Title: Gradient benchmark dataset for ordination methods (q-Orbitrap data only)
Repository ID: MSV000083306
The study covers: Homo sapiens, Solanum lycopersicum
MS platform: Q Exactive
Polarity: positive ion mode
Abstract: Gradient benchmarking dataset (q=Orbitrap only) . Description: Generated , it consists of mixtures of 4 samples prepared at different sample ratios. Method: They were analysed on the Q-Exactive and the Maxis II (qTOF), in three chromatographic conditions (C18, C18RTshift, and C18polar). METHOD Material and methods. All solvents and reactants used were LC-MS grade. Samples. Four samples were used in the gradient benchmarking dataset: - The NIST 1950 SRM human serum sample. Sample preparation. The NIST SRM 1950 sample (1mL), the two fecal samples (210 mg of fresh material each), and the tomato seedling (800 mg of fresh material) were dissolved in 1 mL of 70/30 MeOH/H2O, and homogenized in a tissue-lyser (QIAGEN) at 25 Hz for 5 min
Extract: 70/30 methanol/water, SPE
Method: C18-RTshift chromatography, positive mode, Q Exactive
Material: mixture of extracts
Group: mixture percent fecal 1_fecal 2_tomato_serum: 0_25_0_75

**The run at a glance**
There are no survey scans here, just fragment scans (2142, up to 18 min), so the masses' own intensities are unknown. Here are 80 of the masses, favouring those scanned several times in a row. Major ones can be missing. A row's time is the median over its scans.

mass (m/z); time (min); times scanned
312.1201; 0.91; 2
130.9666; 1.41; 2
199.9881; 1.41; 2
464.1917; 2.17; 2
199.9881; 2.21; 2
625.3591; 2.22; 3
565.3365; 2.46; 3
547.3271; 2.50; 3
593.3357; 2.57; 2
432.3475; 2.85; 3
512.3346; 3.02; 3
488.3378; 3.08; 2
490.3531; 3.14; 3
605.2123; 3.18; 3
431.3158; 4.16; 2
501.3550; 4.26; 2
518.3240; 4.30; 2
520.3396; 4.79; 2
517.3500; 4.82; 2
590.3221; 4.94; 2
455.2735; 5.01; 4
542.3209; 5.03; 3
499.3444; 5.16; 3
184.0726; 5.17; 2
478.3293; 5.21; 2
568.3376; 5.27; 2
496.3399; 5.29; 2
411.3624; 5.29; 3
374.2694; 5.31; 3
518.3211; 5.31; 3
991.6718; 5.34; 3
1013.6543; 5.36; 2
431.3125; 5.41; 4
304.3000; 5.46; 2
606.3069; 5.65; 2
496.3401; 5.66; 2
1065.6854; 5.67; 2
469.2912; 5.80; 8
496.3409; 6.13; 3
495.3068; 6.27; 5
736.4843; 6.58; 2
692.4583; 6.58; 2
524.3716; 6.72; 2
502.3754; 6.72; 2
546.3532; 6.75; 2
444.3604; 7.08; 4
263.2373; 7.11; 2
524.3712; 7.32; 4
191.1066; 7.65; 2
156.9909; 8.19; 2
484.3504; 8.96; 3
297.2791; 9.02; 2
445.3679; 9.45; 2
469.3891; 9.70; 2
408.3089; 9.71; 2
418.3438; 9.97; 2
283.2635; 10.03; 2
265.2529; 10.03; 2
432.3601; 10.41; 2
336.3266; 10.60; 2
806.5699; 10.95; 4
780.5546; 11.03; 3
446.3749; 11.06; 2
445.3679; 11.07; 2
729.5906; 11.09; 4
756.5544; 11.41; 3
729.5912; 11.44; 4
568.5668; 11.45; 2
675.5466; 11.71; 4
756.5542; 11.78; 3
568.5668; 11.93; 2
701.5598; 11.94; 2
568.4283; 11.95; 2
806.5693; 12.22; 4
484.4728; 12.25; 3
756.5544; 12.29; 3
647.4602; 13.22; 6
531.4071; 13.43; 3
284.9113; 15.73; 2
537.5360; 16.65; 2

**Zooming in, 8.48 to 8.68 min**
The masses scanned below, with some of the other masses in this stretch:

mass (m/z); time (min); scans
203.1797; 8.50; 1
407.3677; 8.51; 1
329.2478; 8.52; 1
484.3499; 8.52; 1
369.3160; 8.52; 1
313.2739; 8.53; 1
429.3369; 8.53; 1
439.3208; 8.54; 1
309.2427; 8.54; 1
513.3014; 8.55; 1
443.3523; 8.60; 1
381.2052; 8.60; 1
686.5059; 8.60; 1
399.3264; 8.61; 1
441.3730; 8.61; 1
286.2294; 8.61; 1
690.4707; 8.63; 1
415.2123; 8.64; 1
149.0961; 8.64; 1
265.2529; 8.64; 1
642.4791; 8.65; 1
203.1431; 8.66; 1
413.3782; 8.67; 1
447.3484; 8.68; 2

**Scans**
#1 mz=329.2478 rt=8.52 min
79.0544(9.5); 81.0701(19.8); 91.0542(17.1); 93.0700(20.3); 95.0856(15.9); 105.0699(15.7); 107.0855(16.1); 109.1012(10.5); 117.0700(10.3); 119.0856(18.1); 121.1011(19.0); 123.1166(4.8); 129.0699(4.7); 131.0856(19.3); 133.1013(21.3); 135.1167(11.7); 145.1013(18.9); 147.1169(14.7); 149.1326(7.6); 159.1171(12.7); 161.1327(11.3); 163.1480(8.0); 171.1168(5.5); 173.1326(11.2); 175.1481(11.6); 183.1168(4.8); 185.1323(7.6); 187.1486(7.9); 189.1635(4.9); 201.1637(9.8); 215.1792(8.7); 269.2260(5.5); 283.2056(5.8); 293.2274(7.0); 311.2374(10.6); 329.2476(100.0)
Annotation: The ion is C22H33O2+.
Peak formulas, by exact mass: 329.2476: C22H33O2+ precursor; 311.2374: C22H31O+ loss of H2O; 293.2274: C22H29+ loss of 2 H2O; 283.2056: C20H27O+ loss of C2H6O; 269.2260: C20H29+ loss of C2H4O2; 215.1792: C16H23+ loss of C6H10O2; 201.1637: C15H21+ loss of C7H12O2; 189.1635: C14H21+ loss of C8H12O2; 187.1486: C14H19+ loss of C8H14O2; 185.1323: C14H17+ loss of C8H16O2; 183.1168: C14H15+ loss of C8H18O2; 175.1481: C13H19+ loss of C9H14O2; 173.1326: C13H17+ loss of C9H16O2; 171.1168: C13H15+ loss of C9H18O2; 163.1480: C12H19+ loss of C10H14O2; 161.1327: C12H17+ loss of C10H16O2; 159.1171: C12H15+ loss of C10H18O2; 149.1326: C11H17+ loss of C11H16O2; 147.1169: C11H15+ loss of C11H18O2; 145.1013: C11H13+ loss of C11H20O2; 135.1167: C10H15+ loss of C12H18O2; 133.1013: C10H13+ loss of C12H20O2; 131.0856: C10H11+ loss of C12H22O2; 129.0699: C10H9+; 123.1166: C9H15+; 121.1011: C9H13+; 119.0856: C9H11+; 117.0700: C9H9+; 109.1012: C8H13+; 107.0855: C8H11+; 105.0699: C8H9+; 95.0856: C7H11+; 93.0700: C7H9+; 91.0542: C7H7+; 81.0701: C6H9+; 79.0544: C6H7+

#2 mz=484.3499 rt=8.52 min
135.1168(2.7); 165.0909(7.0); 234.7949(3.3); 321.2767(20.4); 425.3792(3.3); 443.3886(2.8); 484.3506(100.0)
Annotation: Fragments with one fitting formula: 135.1168 C10H15+.

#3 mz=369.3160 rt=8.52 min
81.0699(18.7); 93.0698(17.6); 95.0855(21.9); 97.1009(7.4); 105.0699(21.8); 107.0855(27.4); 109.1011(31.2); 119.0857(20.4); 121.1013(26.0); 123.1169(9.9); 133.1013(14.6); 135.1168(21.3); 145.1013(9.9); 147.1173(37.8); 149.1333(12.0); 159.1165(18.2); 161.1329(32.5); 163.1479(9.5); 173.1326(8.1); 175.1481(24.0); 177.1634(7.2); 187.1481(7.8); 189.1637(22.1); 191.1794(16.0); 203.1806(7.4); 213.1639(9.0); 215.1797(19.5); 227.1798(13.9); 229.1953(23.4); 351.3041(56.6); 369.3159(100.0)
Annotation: The ion is C26H41O+.
Peak formulas, by exact mass: 369.3159: C26H41O+ precursor; 351.3041: C26H39+ loss of H2O; 229.1953: C17H25+ loss of C9H16O; 227.1798: C17H23+ loss of C9H18O; 215.1797: C16H23+ loss of C10H18O; 213.1639: C16H21+ loss of C10H20O; 191.1794: C14H23+ loss of C12H18O; 189.1637: C14H21+ loss of C12H20O; 187.1481: C14H19+ loss of C12H22O; 177.1634: C13H21+ loss of C13H20O; 175.1481: C13H19+ loss of C13H22O; 173.1326: C13H17+ loss of C13H24O; 163.1479: C12H19+; 161.1329: C12H17+; 159.1165: C12H15+; 149.1333: C11H17+; 147.1173: C11H15+; 145.1013: C11H13+; 135.1168: C10H15+; 133.1013: C10H13+; 123.1169: C9H15+; 121.1013: C9H13+; 119.0857: C9H11+; 109.1011: C8H13+; 107.0855: C8H11+; 105.0699: C8H9+; 97.1009: C7H13+; 95.0855: C7H11+; 93.0698: C7H9+; 81.0699: C6H9+

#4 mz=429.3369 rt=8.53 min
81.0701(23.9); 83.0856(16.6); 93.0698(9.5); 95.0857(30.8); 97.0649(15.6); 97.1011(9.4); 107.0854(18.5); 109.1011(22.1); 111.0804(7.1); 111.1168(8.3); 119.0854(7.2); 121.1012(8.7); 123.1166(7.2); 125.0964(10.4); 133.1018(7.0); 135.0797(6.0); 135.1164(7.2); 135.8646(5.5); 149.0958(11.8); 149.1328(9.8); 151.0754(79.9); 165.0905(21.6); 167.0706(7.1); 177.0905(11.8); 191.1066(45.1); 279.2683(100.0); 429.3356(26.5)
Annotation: The ion is C28H45O3+.
Peak formulas, by exact mass: 429.3356: C28H45O3+ precursor; 279.2683: C19H35O+ loss of C9H10O2; 191.1066: C12H15O2+; 177.0905: C11H13O2+; 167.0706: C9H11O3+; 165.0905: C10H13O2+; 151.0754: C9H11O2+; 149.1328: C11H17+; 149.0958: C10H13O+; 135.1164: C10H15+; 135.0797: C9H11O+; 133.1018: C10H13+; 125.0964: C8H13O+; 123.1166: C9H15+; 121.1012: C9H13+; 119.0854: C9H11+; 111.1168: C8H15+; 111.0804: C7H11O+; 109.1011: C8H13+; 107.0854: C8H11+; 97.1011: C7H13+; 97.0649: C6H9O+; 95.0857: C7H11+; 93.0698: C7H9+; 83.0856: C6H11+; 81.0701: C6H9+

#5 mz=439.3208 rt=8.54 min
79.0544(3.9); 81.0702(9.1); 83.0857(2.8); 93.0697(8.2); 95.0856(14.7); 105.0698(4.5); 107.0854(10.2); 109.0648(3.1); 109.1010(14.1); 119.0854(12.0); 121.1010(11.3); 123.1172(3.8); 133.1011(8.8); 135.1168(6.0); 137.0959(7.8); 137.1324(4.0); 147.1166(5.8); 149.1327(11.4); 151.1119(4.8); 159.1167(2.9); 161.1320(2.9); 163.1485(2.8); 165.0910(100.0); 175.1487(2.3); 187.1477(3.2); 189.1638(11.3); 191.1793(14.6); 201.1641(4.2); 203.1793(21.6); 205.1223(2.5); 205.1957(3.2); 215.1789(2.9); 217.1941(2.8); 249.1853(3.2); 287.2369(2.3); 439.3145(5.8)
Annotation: The ion is C29H43O3+. Class: Prenol lipids.
Peak formulas, by exact mass: 203.1793: C15H23+; 201.1641: C15H21+; 191.1793: C14H23+; 189.1638: C14H21+; 165.0910: C10H13O2+; 151.1119: C10H15O+; 149.1327: C11H17+; 147.1166: C11H15+; 137.0959: C9H13O+; 135.1168: C10H15+; 133.1011: C10H13+; 121.1010: C9H13+; 119.0854: C9H11+; 109.1010: C8H13+; 107.0854: C8H11+; 105.0698: C8H9+; 95.0856: C7H11+; 93.0697: C7H9+; 81.0702: C6H9+

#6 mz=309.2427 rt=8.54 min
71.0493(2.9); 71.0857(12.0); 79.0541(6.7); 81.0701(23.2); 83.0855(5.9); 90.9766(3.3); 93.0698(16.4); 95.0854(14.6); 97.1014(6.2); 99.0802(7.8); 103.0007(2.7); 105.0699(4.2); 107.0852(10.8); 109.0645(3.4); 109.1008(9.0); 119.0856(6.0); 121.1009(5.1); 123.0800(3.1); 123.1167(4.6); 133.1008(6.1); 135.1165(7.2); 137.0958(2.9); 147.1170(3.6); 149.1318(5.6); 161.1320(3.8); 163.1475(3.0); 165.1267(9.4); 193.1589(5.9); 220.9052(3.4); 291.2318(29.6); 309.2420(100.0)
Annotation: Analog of FA 18:3;O; mass difference +14.0157, +CH2. So [M+H]+ of C19H32O3. Suggests one more CH2 (methylated form or homolog). The formula is firmer than the structure.
Peak formulas, by exact mass: 309.2420: C19H33O3+ precursor; 291.2318: C19H31O2+ loss of H2O; 193.1589: C13H21O+ loss of C6H12O2; 165.1267: C11H17O+ loss of C8H16O2; 163.1475: C12H19+ loss of C7H14O3; 161.1320: C12H17+ loss of C7H16O3; 149.1318: C11H17+ loss of C8H16O3; 147.1170: C11H15+ loss of C8H18O3; 137.0958: C9H13O+ loss of C10H20O2; 135.1165: C10H15+ loss of C9H18O3; 133.1008: C10H13+ loss of C9H20O3; 123.1167: C9H15+ loss of C10H18O3; 123.0800: C8H11O+ loss of C11H22O2; 121.1009: C9H13+ loss of C10H20O3; 119.0856: C9H11+ loss of C10H22O3; 109.1008: C8H13+; 109.0645: C7H9O+; 107.0852: C8H11+; 105.0699: C8H9+; 99.0802: C6H11O+; 97.1014: C7H13+; 95.0854: C7H11+; 93.0698: C7H9+; 83.0855: C6H11+; 81.0701: C6H9+; 79.0541: C6H7+; 71.0857: C5H11+

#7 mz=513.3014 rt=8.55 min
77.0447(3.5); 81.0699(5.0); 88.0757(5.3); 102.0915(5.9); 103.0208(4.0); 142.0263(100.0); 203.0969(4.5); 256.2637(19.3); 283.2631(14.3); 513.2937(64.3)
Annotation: Fragments with one fitting formula: 102.0915 C5H12NO+, 88.0757 C4H10NO+, 81.0699 C6H9+.

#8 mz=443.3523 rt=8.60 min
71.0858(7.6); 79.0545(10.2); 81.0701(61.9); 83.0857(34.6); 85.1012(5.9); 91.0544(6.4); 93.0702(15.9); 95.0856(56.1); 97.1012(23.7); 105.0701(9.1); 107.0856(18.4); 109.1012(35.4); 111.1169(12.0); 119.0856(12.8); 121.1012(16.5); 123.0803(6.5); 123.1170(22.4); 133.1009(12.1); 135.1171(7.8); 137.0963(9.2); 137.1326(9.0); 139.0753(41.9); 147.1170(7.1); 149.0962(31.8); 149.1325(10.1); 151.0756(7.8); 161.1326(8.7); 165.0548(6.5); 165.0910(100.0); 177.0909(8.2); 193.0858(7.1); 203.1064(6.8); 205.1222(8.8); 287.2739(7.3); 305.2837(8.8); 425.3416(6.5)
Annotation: The ion is C29H47O3+.
Peak formulas, by exact mass: 425.3416: C29H45O2+ loss of H2O; 305.2837: C21H37O+ loss of C8H10O2; 287.2739: C21H35+ loss of C8H12O3; 205.1222: C13H17O2+; 203.1064: C13H15O2+; 193.0858: C11H13O3+; 177.0909: C11H13O2+; 165.0910: C10H13O2+; 165.0548: C9H9O3+; 161.1326: C12H17+; 151.0756: C9H11O2+; 149.1325: C11H17+; 149.0962: C10H13O+; 147.1170: C11H15+; 139.0753: C8H11O2+; 137.1326: C10H17+; 137.0963: C9H13O+; 135.1171: C10H15+; 133.1009: C10H13+; 123.1170: C9H15+; 123.0803: C8H11O+; 121.1012: C9H13+; 119.0856: C9H11+; 111.1169: C8H15+; 109.1012: C8H13+; 107.0856: C8H11+; 105.0701: C8H9+; 97.1012: C7H13+; 95.0856: C7H11+; 93.0702: C7H9+; 91.0544: C7H7+; 85.1012: C6H13+; 83.0857: C6H11+; 81.0701: C6H9+; 79.0545: C6H7+; 71.0858: C5H11+

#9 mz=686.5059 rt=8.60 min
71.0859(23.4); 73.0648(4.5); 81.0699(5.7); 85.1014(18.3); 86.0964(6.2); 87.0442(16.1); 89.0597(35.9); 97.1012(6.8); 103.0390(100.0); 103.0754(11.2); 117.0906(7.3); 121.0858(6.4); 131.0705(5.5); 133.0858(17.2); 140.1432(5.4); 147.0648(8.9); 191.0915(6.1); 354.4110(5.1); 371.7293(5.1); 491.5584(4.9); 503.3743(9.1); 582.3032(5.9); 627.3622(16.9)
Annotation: Tentatively CCCCCCCCCCCCCCOCCOCCOCCOCCOCCOCCOCCOCCOCCOCC(=O)O or a related isomer (C34H68O12, [M+NH4]+). Class: Carboxylic acids and derivatives.
Peak formulas, by exact mass: 191.0915: C8H15O5+; 147.0648: C6H11O4+; 133.0858: C6H13O3+; 131.0705: C6H11O3+; 121.0858: C5H13O3+; 117.0906: C6H13O2+; 103.0754: C5H11O2+; 103.0390: C4H7O3+; 97.1012: C7H13+; 89.0597: C4H9O2+; 87.0442: C4H7O2+; 85.1014: C6H13+; 81.0699: C6H9+; 73.0648: C4H9O+; 71.0859: C5H11+
Structure candidates for C34H68O12 [M+NH4]+, most likely first: CCCCCCCCCCCCCCOCCOCCOCCOCCOCCOCCOCCOCCOCCOCC(=O)O, p=0.36; not listed, p=0.64

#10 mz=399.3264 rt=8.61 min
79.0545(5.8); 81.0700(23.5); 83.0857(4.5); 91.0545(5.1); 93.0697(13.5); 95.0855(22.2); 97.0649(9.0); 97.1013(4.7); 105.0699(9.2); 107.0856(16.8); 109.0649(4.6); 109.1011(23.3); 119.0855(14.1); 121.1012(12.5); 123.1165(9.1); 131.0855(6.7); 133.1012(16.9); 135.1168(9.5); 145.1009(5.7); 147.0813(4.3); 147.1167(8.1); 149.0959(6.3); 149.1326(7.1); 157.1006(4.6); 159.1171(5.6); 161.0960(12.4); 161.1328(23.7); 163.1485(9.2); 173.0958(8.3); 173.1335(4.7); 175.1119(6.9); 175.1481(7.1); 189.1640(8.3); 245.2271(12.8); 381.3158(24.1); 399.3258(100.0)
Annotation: The ion is C27H43O2+.
Peak formulas, by exact mass: 399.3258: C27H43O2+ precursor; 381.3158: C27H41O+ loss of H2O; 245.2271: C18H29+ loss of C9H14O2; 189.1640: C14H21+; 175.1481: C13H19+; 175.1119: C12H15O+; 173.1335: C13H17+; 173.0958: C12H13O+; 163.1485: C12H19+; 161.1328: C12H17+; 161.0960: C11H13O+; 159.1171: C12H15+; 157.1006: C12H13+; 149.1326: C11H17+; 149.0959: C10H13O+; 147.1167: C11H15+; 147.0813: C10H11O+; 145.1009: C11H13+; 135.1168: C10H15+; 133.1012: C10H13+; 131.0855: C10H11+; 123.1165: C9H15+; 121.1012: C9H13+; 119.0855: C9H11+; 109.1011: C8H13+; 109.0649: C7H9O+; 107.0856: C8H11+; 105.0699: C8H9+; 97.1013: C7H13+; 97.0649: C6H9O+; 95.0855: C7H11+; 93.0697: C7H9+; 91.0545: C7H7+; 83.0857: C6H11+; 81.0700: C6H9+; 79.0545: C6H7+

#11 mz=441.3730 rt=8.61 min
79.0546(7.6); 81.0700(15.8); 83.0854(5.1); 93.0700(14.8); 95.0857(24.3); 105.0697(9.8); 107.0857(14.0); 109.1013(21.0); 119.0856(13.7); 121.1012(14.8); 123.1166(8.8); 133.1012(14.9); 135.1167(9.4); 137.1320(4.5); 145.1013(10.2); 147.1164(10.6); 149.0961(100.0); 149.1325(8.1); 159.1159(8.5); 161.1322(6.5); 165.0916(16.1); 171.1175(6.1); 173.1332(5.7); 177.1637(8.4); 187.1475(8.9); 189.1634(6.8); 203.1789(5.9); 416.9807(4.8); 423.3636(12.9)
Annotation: Ion C30H49O2+, likely [M+H]+ of C30H48O2; structure open. Class: Prenol lipids.
Peak formulas, by exact mass: 423.3636: C30H47O+ loss of H2O; 203.1789: C15H23+; 189.1634: C14H21+; 187.1475: C14H19+; 177.1637: C13H21+; 173.1332: C13H17+; 171.1175: C13H15+; 165.0916: C10H13O2+; 161.1322: C12H17+; 149.1325: C11H17+; 149.0961: C10H13O+; 147.1164: C11H15+; 145.1013: C11H13+; 137.1320: C10H17+; 135.1167: C10H15+; 133.1012: C10H13+; 123.1166: C9H15+; 121.1012: C9H13+; 119.0856: C9H11+; 109.1013: C8H13+; 107.0857: C8H11+; 105.0697: C8H9+; 95.0857: C7H11+; 93.0700: C7H9+; 83.0854: C6H11+; 81.0700: C6H9+; 79.0546: C6H7+
Structure candidates for C30H48O2 [M+H]+, most likely first: allobetulone, CC1(C)CCC23CCC4(C)C(CCC5C6(C)CCC(=O)C(C)(C)C6CCC54C)C2C1OC3, p=0.08; Canophyllal, CC1C(=O)CCC2C1(C)CCC1C2(C)CCC2(C)C3CC(C)(C)CCC3(C=O)CCC12C, p=0.06; not listed, p=0.86

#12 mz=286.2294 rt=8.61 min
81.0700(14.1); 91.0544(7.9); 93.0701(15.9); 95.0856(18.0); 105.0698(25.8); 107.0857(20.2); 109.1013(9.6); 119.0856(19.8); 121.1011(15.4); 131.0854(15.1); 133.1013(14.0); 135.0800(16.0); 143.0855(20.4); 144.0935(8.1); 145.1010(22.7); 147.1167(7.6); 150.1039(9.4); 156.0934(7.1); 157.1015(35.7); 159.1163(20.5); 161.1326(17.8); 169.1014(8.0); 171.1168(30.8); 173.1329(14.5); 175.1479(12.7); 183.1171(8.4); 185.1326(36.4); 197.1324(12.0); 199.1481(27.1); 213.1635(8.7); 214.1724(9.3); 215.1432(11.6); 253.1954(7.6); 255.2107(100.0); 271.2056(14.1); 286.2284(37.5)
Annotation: Fragments with one fitting formula: 173.1329 C13H17+, 171.1168 C13H15+, 169.1014 C13H13+, 161.1326 C12H17+, 157.1015 C12H13+, 147.1167 C11H15+, 145.1010 C11H13+, 143.0855 C11H11+, 133.1013 C10H13+, 131.0854 C10H11+, 121.1011 C9H13+, 119.0856 C9H11+, 109.1013 C8H13+, 107.0857 C8H11+, 105.0698 C8H9+, 95.0856 C7H11+, 93.0701 C7H9+, 91.0544 C7H7+, 81.0700 C6H9+.

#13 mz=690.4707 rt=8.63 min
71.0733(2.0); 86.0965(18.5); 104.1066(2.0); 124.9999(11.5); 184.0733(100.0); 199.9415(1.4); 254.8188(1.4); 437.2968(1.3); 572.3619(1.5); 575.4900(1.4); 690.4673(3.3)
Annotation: Ranked ion formulas (unconfirmed): C36H69NO9P+ 0.76. Top candidate: [M+H]+ of C36H68NO9P. Assuming C36H69NO9P+: assigned ions: 184.0733 C5H15NO4P+, 124.9999 C2H6O4P+, 86.0965 C5H12N+.

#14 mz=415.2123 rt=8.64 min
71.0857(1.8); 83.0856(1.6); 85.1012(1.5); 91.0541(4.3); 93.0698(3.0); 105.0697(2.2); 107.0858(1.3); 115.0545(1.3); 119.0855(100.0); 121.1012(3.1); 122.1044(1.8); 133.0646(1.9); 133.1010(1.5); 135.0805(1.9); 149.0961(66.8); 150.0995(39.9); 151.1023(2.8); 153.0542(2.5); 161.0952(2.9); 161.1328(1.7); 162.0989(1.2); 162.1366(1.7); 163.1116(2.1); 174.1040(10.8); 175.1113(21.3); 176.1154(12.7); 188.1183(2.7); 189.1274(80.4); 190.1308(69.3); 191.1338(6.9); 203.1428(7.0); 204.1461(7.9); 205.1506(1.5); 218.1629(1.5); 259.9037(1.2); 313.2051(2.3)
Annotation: Fragments with one fitting formula: 149.0961 C10H13O+, 119.0855 C9H11+.

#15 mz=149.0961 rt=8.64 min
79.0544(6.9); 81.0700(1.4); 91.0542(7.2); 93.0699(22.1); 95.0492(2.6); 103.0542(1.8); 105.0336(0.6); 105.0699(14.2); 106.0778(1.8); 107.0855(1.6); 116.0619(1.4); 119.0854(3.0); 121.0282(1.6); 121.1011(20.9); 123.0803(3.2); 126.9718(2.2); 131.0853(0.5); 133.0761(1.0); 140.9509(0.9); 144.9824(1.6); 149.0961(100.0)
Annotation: The ion is C10H13O+.
Peak formulas, by exact mass: 149.0961: C10H13O+ precursor; 123.0803: C8H11O+ loss of C2H2; 121.1011: C9H13+ loss of CO; 119.0854: C9H11+ loss of CH2O; 107.0855: C8H11+ loss of C2H2O; 105.0699: C8H9+ loss of C2H4O; 103.0542: C8H7+ loss of C2H6O; 95.0492: C6H7O+ loss of C4H6; 93.0699: C7H9+ loss of C3H4O; 91.0542: C7H7+ loss of C3H6O; 81.0700: C6H9+ loss of C4H4O; 79.0544: C6H7+ loss of C4H6O

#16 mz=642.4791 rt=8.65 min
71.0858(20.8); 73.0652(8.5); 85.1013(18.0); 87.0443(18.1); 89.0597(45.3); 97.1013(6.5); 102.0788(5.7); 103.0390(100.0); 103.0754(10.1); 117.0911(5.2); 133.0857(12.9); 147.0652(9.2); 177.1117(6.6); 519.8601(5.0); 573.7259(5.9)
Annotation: Ion C32H68NO11+, likely [M+NH4]+ of C32H64O11; structure open. Class: Carboxylic acids and derivatives.
Peak formulas, by exact mass: 177.1117: C8H17O4+; 147.0652: C6H11O4+; 133.0857: C6H13O3+; 117.0911: C6H13O2+; 103.0754: C5H11O2+; 103.0390: C4H7O3+; 97.1013: C7H13+; 89.0597: C4H9O2+; 87.0443: C4H7O2+; 85.1013: C6H13+; 73.0652: C4H9O+; 71.0858: C5H11+

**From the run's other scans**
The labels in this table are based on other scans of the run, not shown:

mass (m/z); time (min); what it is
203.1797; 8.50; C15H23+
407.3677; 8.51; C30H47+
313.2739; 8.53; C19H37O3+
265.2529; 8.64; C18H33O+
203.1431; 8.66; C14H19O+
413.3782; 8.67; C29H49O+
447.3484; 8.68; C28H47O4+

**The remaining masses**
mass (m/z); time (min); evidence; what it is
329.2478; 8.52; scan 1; C22H33O2+
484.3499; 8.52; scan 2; unassigned
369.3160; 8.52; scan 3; C26H41O+
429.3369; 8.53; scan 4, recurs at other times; C28H45O3+ (perhaps background, or a peak's tail)
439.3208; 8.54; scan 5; C29H43O3+
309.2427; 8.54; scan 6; probably C19H32O3 [M+H]+
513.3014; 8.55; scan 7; unassigned
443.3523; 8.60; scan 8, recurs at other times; C29H47O3+ (perhaps background, or a peak's tail)
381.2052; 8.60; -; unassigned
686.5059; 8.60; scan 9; tentatively CCCCCCCCCCCCCCOCCOCCOCCOCCOCCOCCOCCOCCOCCOCC(=O)O or an isomer, C34H68O12 [M+NH4]+, usually a lab contaminant
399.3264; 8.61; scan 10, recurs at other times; C27H43O2+ (perhaps background, or a peak's tail)
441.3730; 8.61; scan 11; probably C30H48O2 [M+H]+
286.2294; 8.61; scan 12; unassigned
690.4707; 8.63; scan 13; unassigned
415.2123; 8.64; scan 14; unassigned
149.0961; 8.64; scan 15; C10H13O+
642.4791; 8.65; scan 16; probably C32H64O11 [M+NH4]+